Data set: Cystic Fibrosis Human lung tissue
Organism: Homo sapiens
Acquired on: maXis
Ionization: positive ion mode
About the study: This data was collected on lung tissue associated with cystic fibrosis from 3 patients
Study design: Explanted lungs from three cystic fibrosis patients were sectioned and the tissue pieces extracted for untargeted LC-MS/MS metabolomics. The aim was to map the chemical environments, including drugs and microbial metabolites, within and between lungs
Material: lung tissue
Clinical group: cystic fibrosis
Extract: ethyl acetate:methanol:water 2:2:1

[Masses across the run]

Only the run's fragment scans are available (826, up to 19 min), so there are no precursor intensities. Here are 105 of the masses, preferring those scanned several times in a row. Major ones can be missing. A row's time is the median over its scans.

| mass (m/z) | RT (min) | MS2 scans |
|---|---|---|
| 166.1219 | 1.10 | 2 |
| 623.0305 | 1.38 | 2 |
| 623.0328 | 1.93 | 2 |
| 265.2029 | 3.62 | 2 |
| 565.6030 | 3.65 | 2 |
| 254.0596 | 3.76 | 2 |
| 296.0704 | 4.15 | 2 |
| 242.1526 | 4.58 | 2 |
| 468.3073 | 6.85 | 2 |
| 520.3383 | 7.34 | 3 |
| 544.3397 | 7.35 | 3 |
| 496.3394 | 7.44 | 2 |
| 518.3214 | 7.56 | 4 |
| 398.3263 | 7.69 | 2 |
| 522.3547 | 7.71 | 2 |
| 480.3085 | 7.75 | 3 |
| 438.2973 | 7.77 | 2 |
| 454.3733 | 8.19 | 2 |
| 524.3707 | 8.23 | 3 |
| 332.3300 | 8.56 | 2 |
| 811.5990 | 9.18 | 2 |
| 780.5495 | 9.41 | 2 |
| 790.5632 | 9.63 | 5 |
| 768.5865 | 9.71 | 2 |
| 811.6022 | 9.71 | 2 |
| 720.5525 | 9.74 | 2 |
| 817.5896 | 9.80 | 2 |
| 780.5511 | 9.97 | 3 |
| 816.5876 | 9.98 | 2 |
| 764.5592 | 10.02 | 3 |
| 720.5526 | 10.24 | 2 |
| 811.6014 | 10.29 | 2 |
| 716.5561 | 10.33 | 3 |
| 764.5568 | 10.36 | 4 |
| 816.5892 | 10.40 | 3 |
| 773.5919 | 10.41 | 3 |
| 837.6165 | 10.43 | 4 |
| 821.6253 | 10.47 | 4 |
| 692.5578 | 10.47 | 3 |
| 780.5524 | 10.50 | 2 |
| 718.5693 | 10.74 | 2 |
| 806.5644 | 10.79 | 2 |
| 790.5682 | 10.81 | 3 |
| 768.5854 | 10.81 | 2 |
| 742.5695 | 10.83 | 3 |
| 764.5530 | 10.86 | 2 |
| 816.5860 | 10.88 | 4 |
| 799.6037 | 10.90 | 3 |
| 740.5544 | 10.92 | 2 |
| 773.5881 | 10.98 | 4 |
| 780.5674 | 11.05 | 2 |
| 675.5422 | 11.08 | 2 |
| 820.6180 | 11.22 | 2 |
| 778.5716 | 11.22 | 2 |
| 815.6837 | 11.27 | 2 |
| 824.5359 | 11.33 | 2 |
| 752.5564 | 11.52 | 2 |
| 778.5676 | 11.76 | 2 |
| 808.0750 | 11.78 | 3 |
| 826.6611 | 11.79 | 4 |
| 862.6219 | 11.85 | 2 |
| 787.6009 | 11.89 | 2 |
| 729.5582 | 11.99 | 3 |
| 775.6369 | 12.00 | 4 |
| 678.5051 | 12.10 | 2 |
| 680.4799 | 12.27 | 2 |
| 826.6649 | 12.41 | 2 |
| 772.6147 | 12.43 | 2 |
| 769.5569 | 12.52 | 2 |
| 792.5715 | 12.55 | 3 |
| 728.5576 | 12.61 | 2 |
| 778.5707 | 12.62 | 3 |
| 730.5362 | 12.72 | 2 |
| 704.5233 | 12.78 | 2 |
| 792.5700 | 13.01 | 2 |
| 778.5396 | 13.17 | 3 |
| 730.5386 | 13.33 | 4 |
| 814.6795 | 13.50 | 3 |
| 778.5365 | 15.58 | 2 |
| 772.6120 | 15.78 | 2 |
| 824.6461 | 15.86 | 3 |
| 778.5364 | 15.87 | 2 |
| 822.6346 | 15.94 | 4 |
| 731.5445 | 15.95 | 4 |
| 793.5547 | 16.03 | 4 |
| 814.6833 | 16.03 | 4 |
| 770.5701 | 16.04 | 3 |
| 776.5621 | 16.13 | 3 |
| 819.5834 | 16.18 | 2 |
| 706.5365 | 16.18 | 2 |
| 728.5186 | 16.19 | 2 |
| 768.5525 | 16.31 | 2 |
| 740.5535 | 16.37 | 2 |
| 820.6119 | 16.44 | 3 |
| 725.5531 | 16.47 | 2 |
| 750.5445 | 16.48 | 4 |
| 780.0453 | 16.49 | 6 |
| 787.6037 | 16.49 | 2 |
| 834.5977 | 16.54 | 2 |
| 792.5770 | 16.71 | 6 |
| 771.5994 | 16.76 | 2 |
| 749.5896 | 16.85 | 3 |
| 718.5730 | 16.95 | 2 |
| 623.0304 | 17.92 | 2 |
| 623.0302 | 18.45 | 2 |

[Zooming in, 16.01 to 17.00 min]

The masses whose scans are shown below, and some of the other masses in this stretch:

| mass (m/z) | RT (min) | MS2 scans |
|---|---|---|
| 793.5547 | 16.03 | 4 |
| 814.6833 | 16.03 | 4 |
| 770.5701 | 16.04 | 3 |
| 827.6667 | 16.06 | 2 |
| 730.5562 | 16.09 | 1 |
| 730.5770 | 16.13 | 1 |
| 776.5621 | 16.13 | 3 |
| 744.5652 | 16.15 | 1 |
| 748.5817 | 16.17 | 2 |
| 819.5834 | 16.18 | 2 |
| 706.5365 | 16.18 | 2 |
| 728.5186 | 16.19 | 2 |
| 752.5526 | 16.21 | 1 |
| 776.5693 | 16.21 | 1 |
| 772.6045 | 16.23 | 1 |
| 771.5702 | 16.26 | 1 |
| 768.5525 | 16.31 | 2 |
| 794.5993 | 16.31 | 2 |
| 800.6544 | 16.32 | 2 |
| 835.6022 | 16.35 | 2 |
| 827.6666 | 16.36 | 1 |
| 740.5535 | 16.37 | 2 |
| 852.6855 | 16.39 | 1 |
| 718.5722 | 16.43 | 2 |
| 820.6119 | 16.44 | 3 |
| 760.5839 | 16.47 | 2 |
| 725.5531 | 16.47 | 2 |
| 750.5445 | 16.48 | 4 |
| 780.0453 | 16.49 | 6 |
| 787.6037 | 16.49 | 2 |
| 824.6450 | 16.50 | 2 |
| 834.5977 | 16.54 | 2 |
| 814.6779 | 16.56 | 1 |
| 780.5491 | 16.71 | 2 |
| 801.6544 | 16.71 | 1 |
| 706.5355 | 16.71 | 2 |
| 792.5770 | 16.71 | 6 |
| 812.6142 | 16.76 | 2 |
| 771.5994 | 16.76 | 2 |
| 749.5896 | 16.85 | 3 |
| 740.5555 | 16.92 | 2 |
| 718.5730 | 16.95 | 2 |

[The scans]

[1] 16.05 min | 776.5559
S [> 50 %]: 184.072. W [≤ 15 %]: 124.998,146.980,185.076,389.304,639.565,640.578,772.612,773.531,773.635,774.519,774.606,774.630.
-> Tentative composition C45H79NO7P+. A better scan would help confirm this.
Assigned peaks: 389.304 C25H41O3+

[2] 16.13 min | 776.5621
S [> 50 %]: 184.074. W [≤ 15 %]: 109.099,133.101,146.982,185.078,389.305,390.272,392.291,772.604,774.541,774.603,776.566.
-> Tentative composition C45H79NO7P+.
Assigned peaks: 133.101 C10H13+; 389.305 C25H41O3+; 392.291 C20H43NO4P+; 776.566 C45H79NO7P+ precursor

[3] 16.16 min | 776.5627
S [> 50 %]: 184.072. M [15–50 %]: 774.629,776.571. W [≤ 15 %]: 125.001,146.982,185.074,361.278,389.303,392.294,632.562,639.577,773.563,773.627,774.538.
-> Tentative composition C45H79NO7P+. Likely class: Glycerophospholipids.
Assigned peaks: 389.303 C25H41O3+; 632.562 C40H74NO4+

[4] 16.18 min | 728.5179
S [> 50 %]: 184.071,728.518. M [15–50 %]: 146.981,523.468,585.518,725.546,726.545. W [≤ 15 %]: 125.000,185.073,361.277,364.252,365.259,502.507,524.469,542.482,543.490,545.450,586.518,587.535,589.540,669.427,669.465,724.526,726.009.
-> The ion is C38H76NNaO8P+. Likely class: Glycerophospholipids. This ion alone may not settle the call.
Assigned peaks: 543.490 C33H68O3P+; 585.518 C37H70NaO3+; 587.535 C37H72NaO3+; 728.518 C38H76NNaO8P+ precursor

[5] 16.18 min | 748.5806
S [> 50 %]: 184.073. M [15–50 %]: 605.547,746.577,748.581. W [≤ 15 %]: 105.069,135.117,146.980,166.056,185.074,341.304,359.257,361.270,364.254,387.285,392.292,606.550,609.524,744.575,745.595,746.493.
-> Likely formula C41H82NO8P ([M+H]+, ion C41H83NO8P+).
Assigned peaks: 135.117 C10H15+; 341.304 C21H41O3+; 359.257 C23H35O3+; 605.547 C39H73O4+

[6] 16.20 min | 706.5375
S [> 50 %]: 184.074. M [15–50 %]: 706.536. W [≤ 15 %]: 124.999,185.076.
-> Fragments are those of a phosphatidylcholine. Mass fits PC 30:0, C38H76NO8P, as [M+H]+.

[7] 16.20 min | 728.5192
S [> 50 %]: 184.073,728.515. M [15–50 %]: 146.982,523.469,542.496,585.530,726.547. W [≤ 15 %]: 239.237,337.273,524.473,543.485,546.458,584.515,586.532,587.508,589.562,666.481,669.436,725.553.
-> Elutes with scan 6, and together they fit one molecule, C38H76NO8P, as [M+H]+ there and [M+Na]+ here. Without that clue: Formula candidates: C38H76NNaO8P+, score 0.31. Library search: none.

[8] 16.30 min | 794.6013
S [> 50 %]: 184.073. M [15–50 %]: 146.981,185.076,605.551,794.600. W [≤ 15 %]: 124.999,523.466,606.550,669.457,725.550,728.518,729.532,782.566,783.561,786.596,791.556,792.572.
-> Likely formula C46H84NO7P ([M+H]+, ion C46H85NO7P+).
Assigned peaks: 605.551 C39H73O4+; 794.600 C46H85NO7P+ precursor

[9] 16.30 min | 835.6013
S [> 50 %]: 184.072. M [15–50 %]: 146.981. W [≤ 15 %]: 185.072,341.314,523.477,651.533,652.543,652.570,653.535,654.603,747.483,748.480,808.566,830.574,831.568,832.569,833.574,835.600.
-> Tentatively the lipid PC 40:6 (C48H84NO8P, [M+H]+). What was isolated is the M+1 isotope of that ion.

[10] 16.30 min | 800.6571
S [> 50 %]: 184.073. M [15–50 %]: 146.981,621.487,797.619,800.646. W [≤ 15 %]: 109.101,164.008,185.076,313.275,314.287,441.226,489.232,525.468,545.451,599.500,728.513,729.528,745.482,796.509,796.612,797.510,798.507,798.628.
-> Tentatively the lipid PC O-38:2 (C46H90NO7P, [M+H]+). A better scan would help confirm this.
Assigned peaks: 109.101 C8H13+; 621.487 C34H70O7P+; 800.646 C46H91NO7P+ precursor

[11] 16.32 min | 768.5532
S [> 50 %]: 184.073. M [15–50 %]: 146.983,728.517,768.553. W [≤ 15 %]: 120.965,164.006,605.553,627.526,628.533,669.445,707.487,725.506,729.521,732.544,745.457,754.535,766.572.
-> The ion is C43H79NO8P+. Likely class: Glycerophospholipids.
Assigned peaks: 669.445 C37H66O8P+ loss of C6H13N; 725.506 C41H74O8P+ loss of C2H5N; 728.517 C40H75NO8P+ loss of C3H4; 754.535 C42H77NO8P+ loss of CH2; 768.553 C43H79NO8P+ precursor

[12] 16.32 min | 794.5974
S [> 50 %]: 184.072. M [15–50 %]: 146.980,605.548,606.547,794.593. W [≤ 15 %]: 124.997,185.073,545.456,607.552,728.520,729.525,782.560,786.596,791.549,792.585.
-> Tentative composition C44H86NNaO7P+. This ion alone may not settle the call.
Assigned peaks: 545.456 C35H61O4+; 606.547 C38H72NO4+; 794.593 C44H86NNaO7P+ precursor

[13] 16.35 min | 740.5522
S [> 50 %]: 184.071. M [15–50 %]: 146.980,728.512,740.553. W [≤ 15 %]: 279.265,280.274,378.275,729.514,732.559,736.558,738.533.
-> Tentative composition C40H80NNaO7P+. Likely class: Glycerophospholipids. This ion alone may not settle the call.
Assigned peaks: 279.265 C17H36NaO+; 740.553 C40H80NNaO7P+ precursor

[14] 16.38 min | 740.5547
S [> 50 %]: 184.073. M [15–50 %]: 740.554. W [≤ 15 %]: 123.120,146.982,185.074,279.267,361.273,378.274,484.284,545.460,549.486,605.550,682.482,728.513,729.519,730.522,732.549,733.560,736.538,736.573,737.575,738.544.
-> The ion is C40H80NNaO7P+. This ion alone may not settle the call.
Assigned peaks: 605.550 C39H73O4+; 740.554 C40H80NNaO7P+ precursor

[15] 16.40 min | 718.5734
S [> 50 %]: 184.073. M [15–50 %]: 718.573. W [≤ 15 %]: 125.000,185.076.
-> Likely formula C40H80NO7P ([M+H]+, ion C40H81NO7P+). Likely class: Glycerophospholipids.

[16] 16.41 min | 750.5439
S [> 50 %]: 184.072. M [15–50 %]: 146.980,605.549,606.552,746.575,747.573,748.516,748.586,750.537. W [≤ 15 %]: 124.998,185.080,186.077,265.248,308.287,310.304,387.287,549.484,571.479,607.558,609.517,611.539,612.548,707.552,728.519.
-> Tentative composition C40H81NO7PS+.
Assigned peaks: 387.287 C25H39O3+; 605.549 C39H73O4+; 612.548 C37H75NO3P+; 750.537 C40H81NO7PS+ precursor

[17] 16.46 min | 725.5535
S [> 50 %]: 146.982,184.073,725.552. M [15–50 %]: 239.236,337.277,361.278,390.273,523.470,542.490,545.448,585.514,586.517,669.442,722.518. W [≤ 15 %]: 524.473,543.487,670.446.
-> Formula candidates: C39H79N2NaO6P+, score 0.10. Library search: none.

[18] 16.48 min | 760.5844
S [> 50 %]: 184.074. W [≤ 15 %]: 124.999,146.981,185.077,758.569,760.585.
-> Likely formula C42H82NO8P ([M+H]+, ion C42H83NO8P+). Likely class: Glycerophospholipids.

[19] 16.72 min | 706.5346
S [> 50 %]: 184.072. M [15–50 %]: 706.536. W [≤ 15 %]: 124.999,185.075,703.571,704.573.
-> PC 30:0, C38H76NO8P, [M+H]+; phosphatidylcholine by its class-specific fragments.

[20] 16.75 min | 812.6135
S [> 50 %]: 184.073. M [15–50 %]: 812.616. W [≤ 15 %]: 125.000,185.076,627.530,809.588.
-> Likely formula C46H86NO8P ([M+H]+, ion C46H87NO8P+). Likely class: Glycerophospholipids.
Assigned peaks: 627.530 C41H71O4+; 812.616 C46H87NO8P+ precursor

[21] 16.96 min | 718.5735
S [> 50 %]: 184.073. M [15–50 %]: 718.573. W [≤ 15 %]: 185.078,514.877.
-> [M+H]+ of PC O-32:1, C40H80NO7P (rule-based lipid annotation). Sum composition; the individual chains are not resolved.

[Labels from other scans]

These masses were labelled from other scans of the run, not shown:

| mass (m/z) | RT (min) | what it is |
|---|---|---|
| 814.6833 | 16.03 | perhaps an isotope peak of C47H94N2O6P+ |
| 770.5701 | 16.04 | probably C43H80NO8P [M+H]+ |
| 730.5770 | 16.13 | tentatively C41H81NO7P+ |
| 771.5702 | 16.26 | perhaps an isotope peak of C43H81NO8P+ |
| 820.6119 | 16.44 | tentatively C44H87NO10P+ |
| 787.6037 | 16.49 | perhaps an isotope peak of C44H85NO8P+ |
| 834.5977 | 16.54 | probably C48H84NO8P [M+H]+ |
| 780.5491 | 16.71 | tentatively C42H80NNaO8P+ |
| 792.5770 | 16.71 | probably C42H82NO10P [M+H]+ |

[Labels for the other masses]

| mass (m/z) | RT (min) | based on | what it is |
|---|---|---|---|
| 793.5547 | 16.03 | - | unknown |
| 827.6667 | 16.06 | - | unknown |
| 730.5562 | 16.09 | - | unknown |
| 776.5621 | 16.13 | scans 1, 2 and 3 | tentatively C45H79NO7P+ |
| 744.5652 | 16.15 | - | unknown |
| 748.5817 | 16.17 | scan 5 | probably C41H82NO8P [M+H]+ |
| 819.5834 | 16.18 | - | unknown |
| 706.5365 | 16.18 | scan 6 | PC 30:0, C38H76NO8P [M+H]+ |
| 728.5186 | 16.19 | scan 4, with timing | probably [M+Na]+ of the molecule that gives 706.5365 (PC 30:0) |
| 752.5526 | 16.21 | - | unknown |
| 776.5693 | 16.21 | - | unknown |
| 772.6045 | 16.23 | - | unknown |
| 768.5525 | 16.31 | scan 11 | C43H79NO8P+ |
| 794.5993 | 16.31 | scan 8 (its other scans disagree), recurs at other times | probably C46H84NO7P [M+H]+ (perhaps background, or a peak's tail) |
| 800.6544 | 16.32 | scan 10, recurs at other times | tentatively PC O-38:2, C46H90NO7P [M+H]+ (perhaps background, or a peak's tail) |
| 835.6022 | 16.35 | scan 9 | perhaps an isotope peak of C48H85NO8P+ |
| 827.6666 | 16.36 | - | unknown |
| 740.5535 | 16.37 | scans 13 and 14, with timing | probably [M+Na]+ of the molecule that gives 718.5722 (C40H80NO7P) |
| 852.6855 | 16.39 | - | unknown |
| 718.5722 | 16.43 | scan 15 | probably C40H80NO7P [M+H]+ |
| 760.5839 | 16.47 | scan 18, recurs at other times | probably C42H82NO8P [M+H]+ (perhaps background, or a peak's tail) |
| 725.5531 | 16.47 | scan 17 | unknown |
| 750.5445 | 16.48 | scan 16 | tentatively C40H81NO7PS+ |
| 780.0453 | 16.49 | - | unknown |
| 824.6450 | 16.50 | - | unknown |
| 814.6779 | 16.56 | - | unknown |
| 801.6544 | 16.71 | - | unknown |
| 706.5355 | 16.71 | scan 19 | PC 30:0, C38H76NO8P [M+H]+ |
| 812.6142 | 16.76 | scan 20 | probably C46H86NO8P [M+H]+ |
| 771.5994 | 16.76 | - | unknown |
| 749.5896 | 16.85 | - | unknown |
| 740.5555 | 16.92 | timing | probably [M+Na]+ of the molecule that gives 718.5730 (PC O-32:1) |
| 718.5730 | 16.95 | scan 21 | PC O-32:1, C40H80NO7P [M+H]+ |

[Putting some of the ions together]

- At 16.18 min, 2 masses probably come from one molecule, PC 30:0 (C38H76NO8P): 706.5365 [M+H]+ and 728.5186 [M+Na]+.
- At 16.43 min, 2 masses probably come from one molecule, C40H80NO7P: 718.5722 [M+H]+ and 740.5535 [M+Na]+.
- At 16.95 min, 2 masses probably come from one molecule, PC O-32:1 (C40H80NO7P): 718.5730 [M+H]+ and 740.5555 [M+Na]+.